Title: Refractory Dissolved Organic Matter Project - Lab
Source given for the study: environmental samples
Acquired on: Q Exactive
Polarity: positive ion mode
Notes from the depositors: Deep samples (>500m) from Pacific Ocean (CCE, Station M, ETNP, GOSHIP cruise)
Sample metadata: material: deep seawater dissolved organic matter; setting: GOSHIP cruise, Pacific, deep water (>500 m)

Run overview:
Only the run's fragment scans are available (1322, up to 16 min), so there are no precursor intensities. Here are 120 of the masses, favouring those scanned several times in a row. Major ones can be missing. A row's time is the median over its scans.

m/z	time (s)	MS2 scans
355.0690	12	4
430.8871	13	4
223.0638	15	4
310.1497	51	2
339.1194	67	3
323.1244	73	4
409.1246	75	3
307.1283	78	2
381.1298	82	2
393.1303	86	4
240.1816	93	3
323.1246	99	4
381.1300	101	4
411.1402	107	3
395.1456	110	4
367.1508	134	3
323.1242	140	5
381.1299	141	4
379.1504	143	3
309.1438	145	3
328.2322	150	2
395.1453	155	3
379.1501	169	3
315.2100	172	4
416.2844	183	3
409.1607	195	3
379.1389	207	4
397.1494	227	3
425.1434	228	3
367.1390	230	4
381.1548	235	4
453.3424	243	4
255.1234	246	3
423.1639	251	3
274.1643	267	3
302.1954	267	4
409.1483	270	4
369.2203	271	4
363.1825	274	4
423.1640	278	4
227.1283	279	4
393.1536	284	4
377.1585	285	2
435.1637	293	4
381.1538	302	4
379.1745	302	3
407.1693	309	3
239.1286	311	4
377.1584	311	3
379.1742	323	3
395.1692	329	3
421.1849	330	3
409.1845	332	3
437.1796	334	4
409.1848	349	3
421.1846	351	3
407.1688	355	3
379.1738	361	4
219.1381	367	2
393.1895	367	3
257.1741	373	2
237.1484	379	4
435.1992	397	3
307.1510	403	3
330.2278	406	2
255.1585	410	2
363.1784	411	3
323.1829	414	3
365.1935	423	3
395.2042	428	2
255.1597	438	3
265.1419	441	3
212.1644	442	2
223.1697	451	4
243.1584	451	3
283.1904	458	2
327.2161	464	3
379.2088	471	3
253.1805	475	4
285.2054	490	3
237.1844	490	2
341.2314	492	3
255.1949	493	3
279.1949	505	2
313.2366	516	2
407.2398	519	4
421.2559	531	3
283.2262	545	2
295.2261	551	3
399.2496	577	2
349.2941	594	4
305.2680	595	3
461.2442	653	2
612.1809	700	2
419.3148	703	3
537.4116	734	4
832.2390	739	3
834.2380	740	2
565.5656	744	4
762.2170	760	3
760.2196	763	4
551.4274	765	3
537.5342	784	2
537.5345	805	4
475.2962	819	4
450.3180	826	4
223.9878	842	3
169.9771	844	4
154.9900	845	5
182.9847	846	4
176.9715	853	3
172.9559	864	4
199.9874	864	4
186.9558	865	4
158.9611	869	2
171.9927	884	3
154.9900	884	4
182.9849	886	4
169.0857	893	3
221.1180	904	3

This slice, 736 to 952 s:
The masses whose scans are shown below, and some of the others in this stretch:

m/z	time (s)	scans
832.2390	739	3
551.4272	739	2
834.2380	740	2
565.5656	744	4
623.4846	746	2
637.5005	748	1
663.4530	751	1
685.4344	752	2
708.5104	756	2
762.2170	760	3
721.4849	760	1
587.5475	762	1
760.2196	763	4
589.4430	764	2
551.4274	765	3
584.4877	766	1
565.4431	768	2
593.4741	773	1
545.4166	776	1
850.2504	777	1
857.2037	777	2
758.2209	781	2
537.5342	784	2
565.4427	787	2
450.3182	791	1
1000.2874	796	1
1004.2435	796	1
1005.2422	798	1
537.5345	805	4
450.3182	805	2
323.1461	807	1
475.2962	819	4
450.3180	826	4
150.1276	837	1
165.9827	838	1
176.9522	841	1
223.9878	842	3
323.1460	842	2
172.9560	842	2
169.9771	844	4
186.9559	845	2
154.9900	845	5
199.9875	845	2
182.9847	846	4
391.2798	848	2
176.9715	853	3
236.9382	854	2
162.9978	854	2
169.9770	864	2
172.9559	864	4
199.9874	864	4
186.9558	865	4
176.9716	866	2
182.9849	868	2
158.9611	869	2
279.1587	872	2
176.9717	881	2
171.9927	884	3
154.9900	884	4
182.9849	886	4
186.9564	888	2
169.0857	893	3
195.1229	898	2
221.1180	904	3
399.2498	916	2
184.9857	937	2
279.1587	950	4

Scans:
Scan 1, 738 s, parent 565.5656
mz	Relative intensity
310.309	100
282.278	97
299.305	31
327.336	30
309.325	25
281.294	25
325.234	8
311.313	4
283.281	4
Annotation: [M+H]+ of C36H72N2O2; probably N-[2-(hexadecanoylamino)ethyl]octadecanamide, CCCCCCCCCCCCCCCCCC(=O)NCCNC(=O)CCCCCCCCCCCCCCC or a near isomer. (p = 0.73). Class: Fatty Acyls.
Peak formulas, by exact mass:
m/z 327.336 C20H43N2O+
m/z 310.309 C20H40NO+
m/z 309.325 C20H41N2+
m/z 299.305 C18H39N2O+
m/z 282.278 C18H36NO+
m/z 281.294 C18H37N2+

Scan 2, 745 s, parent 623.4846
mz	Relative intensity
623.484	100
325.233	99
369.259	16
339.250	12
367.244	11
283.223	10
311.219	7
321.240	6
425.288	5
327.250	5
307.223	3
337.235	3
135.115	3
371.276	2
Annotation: Formula candidates: C35H68NaO7+ 0.26. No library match.

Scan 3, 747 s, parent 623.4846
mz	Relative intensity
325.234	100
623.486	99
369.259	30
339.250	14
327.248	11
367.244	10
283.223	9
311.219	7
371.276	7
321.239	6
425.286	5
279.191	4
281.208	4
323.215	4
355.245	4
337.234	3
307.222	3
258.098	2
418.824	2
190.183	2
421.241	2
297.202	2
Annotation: Formula candidates: C35H68NaO7+ 0.24. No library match.

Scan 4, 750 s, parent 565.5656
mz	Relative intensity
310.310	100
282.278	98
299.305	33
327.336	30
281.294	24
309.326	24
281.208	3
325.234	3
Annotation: [M+H]+ of C36H72N2O2; probably N-[2-(hexadecanoylamino)ethyl]octadecanamide, CCCCCCCCCCCCCCCCCC(=O)NCCNC(=O)CCCCCCCCCCCCCCC or a near isomer. (p = 0.73).
Peak formulas, by exact mass:
m/z 327.336 C20H43N2O+
m/z 310.310 C20H40NO+
m/z 309.326 C20H41N2+
m/z 299.305 C18H39N2O+
m/z 282.278 C18H36NO+
m/z 281.294 C18H37N2+

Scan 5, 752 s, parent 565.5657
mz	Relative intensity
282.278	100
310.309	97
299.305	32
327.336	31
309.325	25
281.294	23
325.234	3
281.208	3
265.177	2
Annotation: [M+H]+ of C36H72N2O2; probably N-[2-(hexadecanoylamino)ethyl]octadecanamide, CCCCCCCCCCCCCCCCCC(=O)NCCNC(=O)CCCCCCCCCCCCCCC or a near isomer. (p = 0.73). Class: Fatty Acyls.
Peak formulas, by exact mass:
m/z 327.336 C20H43N2O+
m/z 310.309 C20H40NO+
m/z 309.325 C20H41N2+
m/z 299.305 C18H39N2O+
m/z 282.278 C18H36NO+
m/z 281.294 C18H37N2+

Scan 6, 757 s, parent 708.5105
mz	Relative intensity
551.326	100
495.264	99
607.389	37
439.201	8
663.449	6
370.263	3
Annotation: Formula candidates: C44H71NO4P+ 0.12. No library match.

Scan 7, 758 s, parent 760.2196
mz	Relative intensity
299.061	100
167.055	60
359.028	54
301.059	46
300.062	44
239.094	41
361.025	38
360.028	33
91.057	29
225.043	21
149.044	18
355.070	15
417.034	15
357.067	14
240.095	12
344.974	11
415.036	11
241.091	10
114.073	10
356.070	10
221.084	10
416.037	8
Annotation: Likely siloxane background ion. (p = 0.95)

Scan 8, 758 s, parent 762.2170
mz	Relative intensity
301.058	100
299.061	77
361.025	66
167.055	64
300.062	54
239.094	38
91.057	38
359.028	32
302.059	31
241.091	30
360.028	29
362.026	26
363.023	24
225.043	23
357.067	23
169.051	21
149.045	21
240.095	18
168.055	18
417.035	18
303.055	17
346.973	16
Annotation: Low-mass fragments fit 168.055 C10H6N3+. No confident formula. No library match.

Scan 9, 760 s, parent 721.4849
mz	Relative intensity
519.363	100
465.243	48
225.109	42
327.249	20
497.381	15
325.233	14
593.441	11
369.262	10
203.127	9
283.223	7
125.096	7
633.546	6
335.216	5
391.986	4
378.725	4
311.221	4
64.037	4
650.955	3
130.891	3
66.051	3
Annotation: Likely formula C39H70O10 ([M+Na]+, ion C39H70NaO10+). (p = 0.93).
Peak formulas, by exact mass:
m/z 519.363 C29H52NaO6+
m/z 497.381 C29H53O6+
m/z 465.243 C23H38NaO8+
m/z 369.262 C21H37O5+
m/z 327.249 C17H36NaO4+
m/z 325.233 C17H34NaO4+
m/z 283.223 C15H32NaO3+
m/z 225.109 C10H18NaO4+
m/z 203.127 C10H19O4+
m/z 125.096 C8H13O+
Structure candidates for C39H70O10 [M+Na]+, most likely first:
CCCCCCCCCCCCCCCC(=O)OCC(COC(=O)CCCCCCCC(=O)OC)OC(=O)CCCCCCCC(=O)OC (in silico) (16%)
CCCCCCCCCCCCCCCC(=O)OC(COC(=O)CCCCCCCC(=O)OC)COC(=O)CCCCCCCC(=O)OC (in silico) (5%)
other (79%)

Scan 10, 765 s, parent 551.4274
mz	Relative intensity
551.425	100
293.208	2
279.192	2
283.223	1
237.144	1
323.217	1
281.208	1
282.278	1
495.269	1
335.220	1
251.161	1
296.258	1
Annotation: Formula candidates: C31H60NaO6+ 0.23. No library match.

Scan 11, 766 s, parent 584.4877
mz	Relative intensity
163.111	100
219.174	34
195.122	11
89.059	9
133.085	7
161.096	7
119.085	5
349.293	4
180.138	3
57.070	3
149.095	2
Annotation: Precursor ion composition C34H66NO6+; no structure assigned.
Peak formulas, by exact mass:
m/z 219.174 C15H23O+
m/z 195.122 C8H19O5+
m/z 163.111 C11H15O+
m/z 161.096 C11H13O+
m/z 119.085 C9H11+

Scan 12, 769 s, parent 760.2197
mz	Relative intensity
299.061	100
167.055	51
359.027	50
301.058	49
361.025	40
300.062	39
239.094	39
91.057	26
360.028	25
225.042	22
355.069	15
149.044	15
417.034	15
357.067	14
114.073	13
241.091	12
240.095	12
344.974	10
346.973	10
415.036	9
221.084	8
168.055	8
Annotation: Likely siloxane background ion. (p = 0.95)

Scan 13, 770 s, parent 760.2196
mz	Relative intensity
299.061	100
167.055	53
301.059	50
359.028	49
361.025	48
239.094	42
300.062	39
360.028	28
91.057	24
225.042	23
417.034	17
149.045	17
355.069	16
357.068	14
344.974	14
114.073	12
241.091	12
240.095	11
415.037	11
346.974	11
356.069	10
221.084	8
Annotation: Likely siloxane background ion. (p = 0.95)

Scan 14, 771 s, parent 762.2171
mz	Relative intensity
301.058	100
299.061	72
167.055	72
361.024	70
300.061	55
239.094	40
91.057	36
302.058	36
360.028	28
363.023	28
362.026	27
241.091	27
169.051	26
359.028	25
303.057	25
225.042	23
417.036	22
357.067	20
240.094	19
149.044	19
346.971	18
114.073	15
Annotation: Low-mass fragments fit 149.044 C5H9O5+. No confident formula. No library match.

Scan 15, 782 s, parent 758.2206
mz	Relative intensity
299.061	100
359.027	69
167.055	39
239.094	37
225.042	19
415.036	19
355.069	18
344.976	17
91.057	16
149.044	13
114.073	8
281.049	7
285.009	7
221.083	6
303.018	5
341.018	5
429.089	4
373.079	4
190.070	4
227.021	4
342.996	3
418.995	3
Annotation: Likely siloxane background ion. (p = 0.95)

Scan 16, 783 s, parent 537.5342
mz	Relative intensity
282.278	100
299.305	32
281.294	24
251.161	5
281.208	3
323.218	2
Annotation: [M+H]+ of C34H68N2O2; probably N-[2-(hexadecanoylamino)ethyl]hexadecanamide, CCCCCCCCCCCCCCCC(=O)NCCNC(=O)CCCCCCCCCCCCCCC or a near isomer. (p = 0.72). Class: Fatty Acyls.
Peak formulas, by exact mass:
m/z 299.305 C18H39N2O+
m/z 282.278 C18H36NO+
m/z 281.294 C18H37N2+

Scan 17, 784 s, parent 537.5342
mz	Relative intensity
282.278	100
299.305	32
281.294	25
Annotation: [M+H]+ of C34H68N2O2; probably N-[2-(hexadecanoylamino)ethyl]hexadecanamide, CCCCCCCCCCCCCCCC(=O)NCCNC(=O)CCCCCCCCCCCCCCC or a near isomer. (p = 0.73). Class: Fatty Acyls.
Peak formulas, by exact mass:
m/z 299.305 C18H39N2O+
m/z 282.278 C18H36NO+
m/z 281.294 C18H37N2+

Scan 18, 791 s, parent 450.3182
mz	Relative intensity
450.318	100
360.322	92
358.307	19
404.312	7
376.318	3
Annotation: Formula candidates: C24H45NNaO5+ 0.19. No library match.

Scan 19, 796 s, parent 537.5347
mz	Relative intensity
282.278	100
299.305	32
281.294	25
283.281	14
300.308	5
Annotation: Tentatively N-[2-(hexadecanoylamino)ethyl]hexadecanamide, CCCCCCCCCCCCCCCC(=O)NCCNC(=O)CCCCCCCCCCCCCCC or a related isomer (C34H68N2O2, [M+H]+). (p = 0.68).
Peak formulas, by exact mass:
m/z 299.305 C18H39N2O+
m/z 282.278 C18H36NO+
m/z 281.294 C18H37N2+

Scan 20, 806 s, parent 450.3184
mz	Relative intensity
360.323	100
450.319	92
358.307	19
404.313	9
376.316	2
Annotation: Formula candidates: C24H45NNaO5+ 0.12. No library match.

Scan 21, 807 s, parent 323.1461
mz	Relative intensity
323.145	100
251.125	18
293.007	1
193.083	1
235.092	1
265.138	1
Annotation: Tentative composition C15H24NaO6+. (p = 0.87).
Peak formulas, by exact mass:
m/z 323.145 C15H24NaO6+ (precursor)
m/z 251.125 C12H20NaO4+

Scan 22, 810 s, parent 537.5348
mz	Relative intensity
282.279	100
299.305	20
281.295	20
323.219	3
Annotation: [M+H]+ of C34H68N2O2; probably N-[2-(hexadecanoylamino)ethyl]hexadecanamide, CCCCCCCCCCCCCCCC(=O)NCCNC(=O)CCCCCCCCCCCCCCC or a near isomer. (p = 0.73).
Peak formulas, by exact mass:
m/z 299.305 C18H39N2O+
m/z 282.279 C18H36NO+
m/z 281.295 C18H37N2+

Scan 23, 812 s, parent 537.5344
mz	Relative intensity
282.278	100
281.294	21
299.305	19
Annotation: [M+H]+ of C34H68N2O2; probably N-[2-(hexadecanoylamino)ethyl]hexadecanamide, CCCCCCCCCCCCCCCC(=O)NCCNC(=O)CCCCCCCCCCCCCCC or a near isomer. (p = 0.73). Class: Fatty Acyls.
Peak formulas, by exact mass:
m/z 299.305 C18H39N2O+
m/z 282.278 C18H36NO+
m/z 281.294 C18H37N2+

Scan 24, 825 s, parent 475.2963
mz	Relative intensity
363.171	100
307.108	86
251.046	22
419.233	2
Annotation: Tentatively bis(2,4-ditert-butylphenyl) hydrogen phosphate, CC(C)(C)c1ccc(OP(=O)(O)Oc2ccc(C(C)(C)C)cc2C(C)(C)C)c(C(C)(C)C)c1 (C28H43O4P, [M+H]+). (p = 0.59).
Peak formulas, by exact mass:
m/z 363.171 C20H28O4P+
m/z 307.108 C16H20O4P+
m/z 251.046 C12H12O4P+
Structure candidates for C28H43O4P [M+H]+, most likely first:
bis(2,4-ditert-butylphenyl) hydrogen phosphate, CC(C)(C)c1ccc(OP(=O)(O)Oc2ccc(C(C)(C)C)cc2C(C)(C)C)c(C(C)(C)C)c1 (59%)
other (41%)

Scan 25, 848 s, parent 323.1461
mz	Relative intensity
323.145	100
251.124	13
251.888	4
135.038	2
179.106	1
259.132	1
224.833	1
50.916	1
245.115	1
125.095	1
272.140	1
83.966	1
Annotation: Tentative composition C15H24NaO6+. (p = 0.65).
Peak formulas, by exact mass:
m/z 323.145 C15H24NaO6+ (precursor)
m/z 251.124 C12H20NaO4+
m/z 179.106 C11H15O2+
m/z 125.095 C8H13O+
Structure candidates for C15H24O6 [M+Na]+, most likely first:
2-[2-(2-prop-2-enoyloxypropoxy)propoxy]propyl prop-2-enoate, C=CC(=O)OCC(C)OCC(C)OCC(C)OC(=O)C=C (16%)
C=CC(=O)OC(C)COCC(C)OCC(C)OC(=O)C=C (8%)
other (76%)

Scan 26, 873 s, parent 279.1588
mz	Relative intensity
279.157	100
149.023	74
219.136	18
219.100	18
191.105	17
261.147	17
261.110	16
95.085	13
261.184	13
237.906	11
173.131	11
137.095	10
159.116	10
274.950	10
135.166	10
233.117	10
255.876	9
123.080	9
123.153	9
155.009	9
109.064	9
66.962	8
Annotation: The ion is C16H23O4+. (p = 0.94).
Peak formulas, by exact mass:
m/z 279.157 C16H23O4+ (precursor)
m/z 261.147 C16H21O3+
m/z 233.117 C14H17O3+
m/z 219.100 C13H15O3+
m/z 191.105 C12H15O2+
m/z 173.131 C13H17+
m/z 159.116 C12H15+
m/z 149.023 C8H5O3+
m/z 137.095 C9H13O+
m/z 123.080 C8H11O+
m/z 109.064 C7H9O+
m/z 95.085 C7H11+

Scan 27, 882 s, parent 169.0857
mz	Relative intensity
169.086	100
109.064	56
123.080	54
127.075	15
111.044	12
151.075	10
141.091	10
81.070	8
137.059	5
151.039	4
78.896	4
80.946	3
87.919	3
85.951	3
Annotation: Likely formula C9H12O3 ([M+H]+, ion C9H13O3+). (p = 0.84).
Peak formulas, by exact mass:
m/z 169.086 C9H13O3+ (precursor)
m/z 151.075 C9H11O2+
m/z 141.091 C8H13O2+
m/z 137.059 C8H9O2+
m/z 127.075 C7H11O2+
m/z 123.080 C8H11O+
m/z 111.044 C6H7O2+
m/z 109.064 C7H9O+
m/z 81.070 C6H9+
Structure candidates for C9H12O3 [M+H]+, most likely first:
3-methyl-2-(3-oxobutyl)-2H-furan-5-one, CC(=O)CCC1OC(=O)C=C1C (11%)
3,5-dimethyl-5-(2-oxopropyl)furan-2-one, CC(=O)CC1(C)C=C(C)C(=O)O1 (4%)
8-oxaspiro[4.5]decane-7,9-dione, O=C1CC2(CCCC2)CC(=O)O1 (3%)
other (82%)

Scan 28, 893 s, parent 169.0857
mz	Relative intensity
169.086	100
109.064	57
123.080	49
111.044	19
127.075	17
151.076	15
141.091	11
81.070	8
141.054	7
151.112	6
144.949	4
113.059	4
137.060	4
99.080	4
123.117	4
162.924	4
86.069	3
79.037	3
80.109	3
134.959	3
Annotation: Likely formula C9H12O3 ([M+H]+, ion C9H13O3+). (p = 0.84).
Peak formulas, by exact mass:
m/z 169.086 C9H13O3+ (precursor)
m/z 141.091 C8H13O2+
m/z 141.054 C7H9O3+
m/z 137.060 C8H9O2+
m/z 127.075 C7H11O2+
m/z 123.080 C8H11O+
m/z 113.059 C6H9O2+
m/z 111.044 C6H7O2+
m/z 109.064 C7H9O+
m/z 99.080 C6H11O+
m/z 81.070 C6H9+
Structure candidates for C9H12O3 [M+H]+, most likely first:
3-methyl-2-(3-oxobutyl)-2H-furan-5-one, CC(=O)CCC1OC(=O)C=C1C (11%)
3,5-dimethyl-5-(2-oxopropyl)furan-2-one, CC(=O)CC1(C)C=C(C)C(=O)O1 (4%)
8-oxaspiro[4.5]decane-7,9-dione, O=C1CC2(CCCC2)CC(=O)O1 (3%)
other (82%)

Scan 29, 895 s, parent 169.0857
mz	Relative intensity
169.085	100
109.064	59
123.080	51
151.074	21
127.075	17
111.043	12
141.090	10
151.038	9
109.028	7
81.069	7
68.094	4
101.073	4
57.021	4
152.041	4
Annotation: Likely formula C9H12O3 ([M+H]+, ion C9H13O3+). (p = 0.84).
Peak formulas, by exact mass:
m/z 169.085 C9H13O3+ (precursor)
m/z 151.074 C9H11O2+
m/z 141.090 C8H13O2+
m/z 127.075 C7H11O2+
m/z 123.080 C8H11O+
m/z 111.043 C6H7O2+
m/z 109.064 C7H9O+
m/z 109.028 C6H5O2+
m/z 81.069 C6H9+
Structure candidates for C9H12O3 [M+H]+, most likely first:
3-methyl-2-(3-oxobutyl)-2H-furan-5-one, CC(=O)CCC1OC(=O)C=C1C (11%)
3,5-dimethyl-5-(2-oxopropyl)furan-2-one, CC(=O)CC1(C)C=C(C)C(=O)O1 (4%)
8-oxaspiro[4.5]decane-7,9-dione, O=C1CC2(CCCC2)CC(=O)O1 (3%)
other (82%)

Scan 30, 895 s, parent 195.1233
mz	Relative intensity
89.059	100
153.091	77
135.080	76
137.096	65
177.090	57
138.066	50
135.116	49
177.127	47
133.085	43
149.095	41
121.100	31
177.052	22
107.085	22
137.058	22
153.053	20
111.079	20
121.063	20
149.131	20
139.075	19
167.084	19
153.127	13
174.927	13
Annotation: Low-mass fragments fit 153.127 C10H17O+, 149.095 C10H13O+, 138.066 C6H8N3O+, 137.096 C9H13O+, 135.116 C10H15+, 135.080 C9H11O+, 133.085 C6H13O3+, 121.100 C9H13+, 89.059 C4H9O2+. Often a marker: 133.085 (polyethylene glycol unit), 89.059 (polyethylene glycol unit); isomers are possible. No confident formula. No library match.

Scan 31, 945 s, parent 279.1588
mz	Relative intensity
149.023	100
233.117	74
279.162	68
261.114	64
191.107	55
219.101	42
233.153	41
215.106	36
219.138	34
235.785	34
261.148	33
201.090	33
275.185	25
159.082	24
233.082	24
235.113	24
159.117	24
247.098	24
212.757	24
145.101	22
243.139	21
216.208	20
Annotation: The ion is C16H23O4+. (p = 0.99).
Peak formulas, by exact mass:
m/z 261.148 C16H21O3+
m/z 233.153 C15H21O2+
m/z 233.117 C14H17O3+
m/z 219.101 C13H15O3+
m/z 215.106 C14H15O2+
m/z 201.090 C13H13O2+
m/z 191.107 C12H15O2+
m/z 159.117 C12H15+
m/z 149.023 C8H5O3+
m/z 145.101 C11H13+

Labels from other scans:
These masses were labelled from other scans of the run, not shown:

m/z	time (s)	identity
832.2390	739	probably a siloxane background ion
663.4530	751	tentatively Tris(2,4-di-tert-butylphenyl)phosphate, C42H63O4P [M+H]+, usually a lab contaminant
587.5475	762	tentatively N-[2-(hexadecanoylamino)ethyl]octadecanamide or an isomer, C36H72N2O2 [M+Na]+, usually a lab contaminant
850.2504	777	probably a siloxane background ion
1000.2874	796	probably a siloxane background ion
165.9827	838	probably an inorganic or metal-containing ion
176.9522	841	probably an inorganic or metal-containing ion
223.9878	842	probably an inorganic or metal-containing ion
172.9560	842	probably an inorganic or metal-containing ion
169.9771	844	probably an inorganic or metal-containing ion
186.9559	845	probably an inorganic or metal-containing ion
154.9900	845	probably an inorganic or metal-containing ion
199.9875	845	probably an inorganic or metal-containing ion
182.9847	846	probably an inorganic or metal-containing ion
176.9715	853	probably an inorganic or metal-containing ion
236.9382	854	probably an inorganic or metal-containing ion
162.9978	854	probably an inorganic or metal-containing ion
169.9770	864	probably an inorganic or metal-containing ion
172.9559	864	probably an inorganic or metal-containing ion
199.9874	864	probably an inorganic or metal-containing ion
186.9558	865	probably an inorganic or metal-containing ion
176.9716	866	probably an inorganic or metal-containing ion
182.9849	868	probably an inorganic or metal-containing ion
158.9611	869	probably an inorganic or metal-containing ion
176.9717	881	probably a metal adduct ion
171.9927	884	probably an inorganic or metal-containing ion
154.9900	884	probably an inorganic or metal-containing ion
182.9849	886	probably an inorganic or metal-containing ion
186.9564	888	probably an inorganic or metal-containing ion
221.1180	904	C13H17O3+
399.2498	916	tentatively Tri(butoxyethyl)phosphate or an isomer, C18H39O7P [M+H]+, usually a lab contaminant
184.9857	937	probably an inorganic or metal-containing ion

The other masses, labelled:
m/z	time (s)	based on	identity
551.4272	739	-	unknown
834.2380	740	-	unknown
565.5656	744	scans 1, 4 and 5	likely N-[2-(hexadecanoylamino)ethyl]octadecanamide or an isomer, C36H72N2O2 [M+H]+, usually a lab contaminant
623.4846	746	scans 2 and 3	unknown
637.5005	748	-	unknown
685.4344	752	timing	probably [M+Na]+ of the molecule that gives 663.4530 (tentatively Tris(2,4-di-tert-butylphenyl)phosphate), usually a lab contaminant
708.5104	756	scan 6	unknown
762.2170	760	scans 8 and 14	unknown
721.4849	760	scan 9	probably C39H70O10 [M+Na]+
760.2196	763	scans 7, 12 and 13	probably a siloxane background ion
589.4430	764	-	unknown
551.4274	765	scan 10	unknown
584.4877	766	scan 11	C34H66NO6+
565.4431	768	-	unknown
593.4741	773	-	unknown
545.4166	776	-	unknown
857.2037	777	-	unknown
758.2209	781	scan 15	probably a siloxane background ion
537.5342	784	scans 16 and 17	likely N-[2-(hexadecanoylamino)ethyl]hexadecanamide or an isomer, C34H68N2O2 [M+H]+, usually a lab contaminant
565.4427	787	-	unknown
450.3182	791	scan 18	unknown
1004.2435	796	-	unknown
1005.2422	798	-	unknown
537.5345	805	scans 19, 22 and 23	likely N-[2-(hexadecanoylamino)ethyl]hexadecanamide or an isomer, C34H68N2O2 [M+H]+, usually a lab contaminant
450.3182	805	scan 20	unknown
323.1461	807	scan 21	tentatively C15H24NaO6+
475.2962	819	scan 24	tentatively bis(2,4-ditert-butylphenyl) hydrogen phosphate, C28H43O4P [M+H]+, usually a lab contaminant
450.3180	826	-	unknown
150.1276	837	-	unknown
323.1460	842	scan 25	tentatively C15H24NaO6+
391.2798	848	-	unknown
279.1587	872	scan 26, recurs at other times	C16H23O4+ (perhaps background, or a peak's tail)
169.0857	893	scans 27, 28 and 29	probably C9H12O3 [M+H]+
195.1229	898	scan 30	unknown
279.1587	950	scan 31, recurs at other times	C16H23O4+ (perhaps background, or a peak's tail)

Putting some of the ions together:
- At 751 s, 2 masses probably come from one molecule, tentatively Tris(2,4-di-tert-butylphenyl)phosphate (C42H63O4P), usually a lab contaminant: 663.4530 [M+H]+ and 685.4344 [M+Na]+.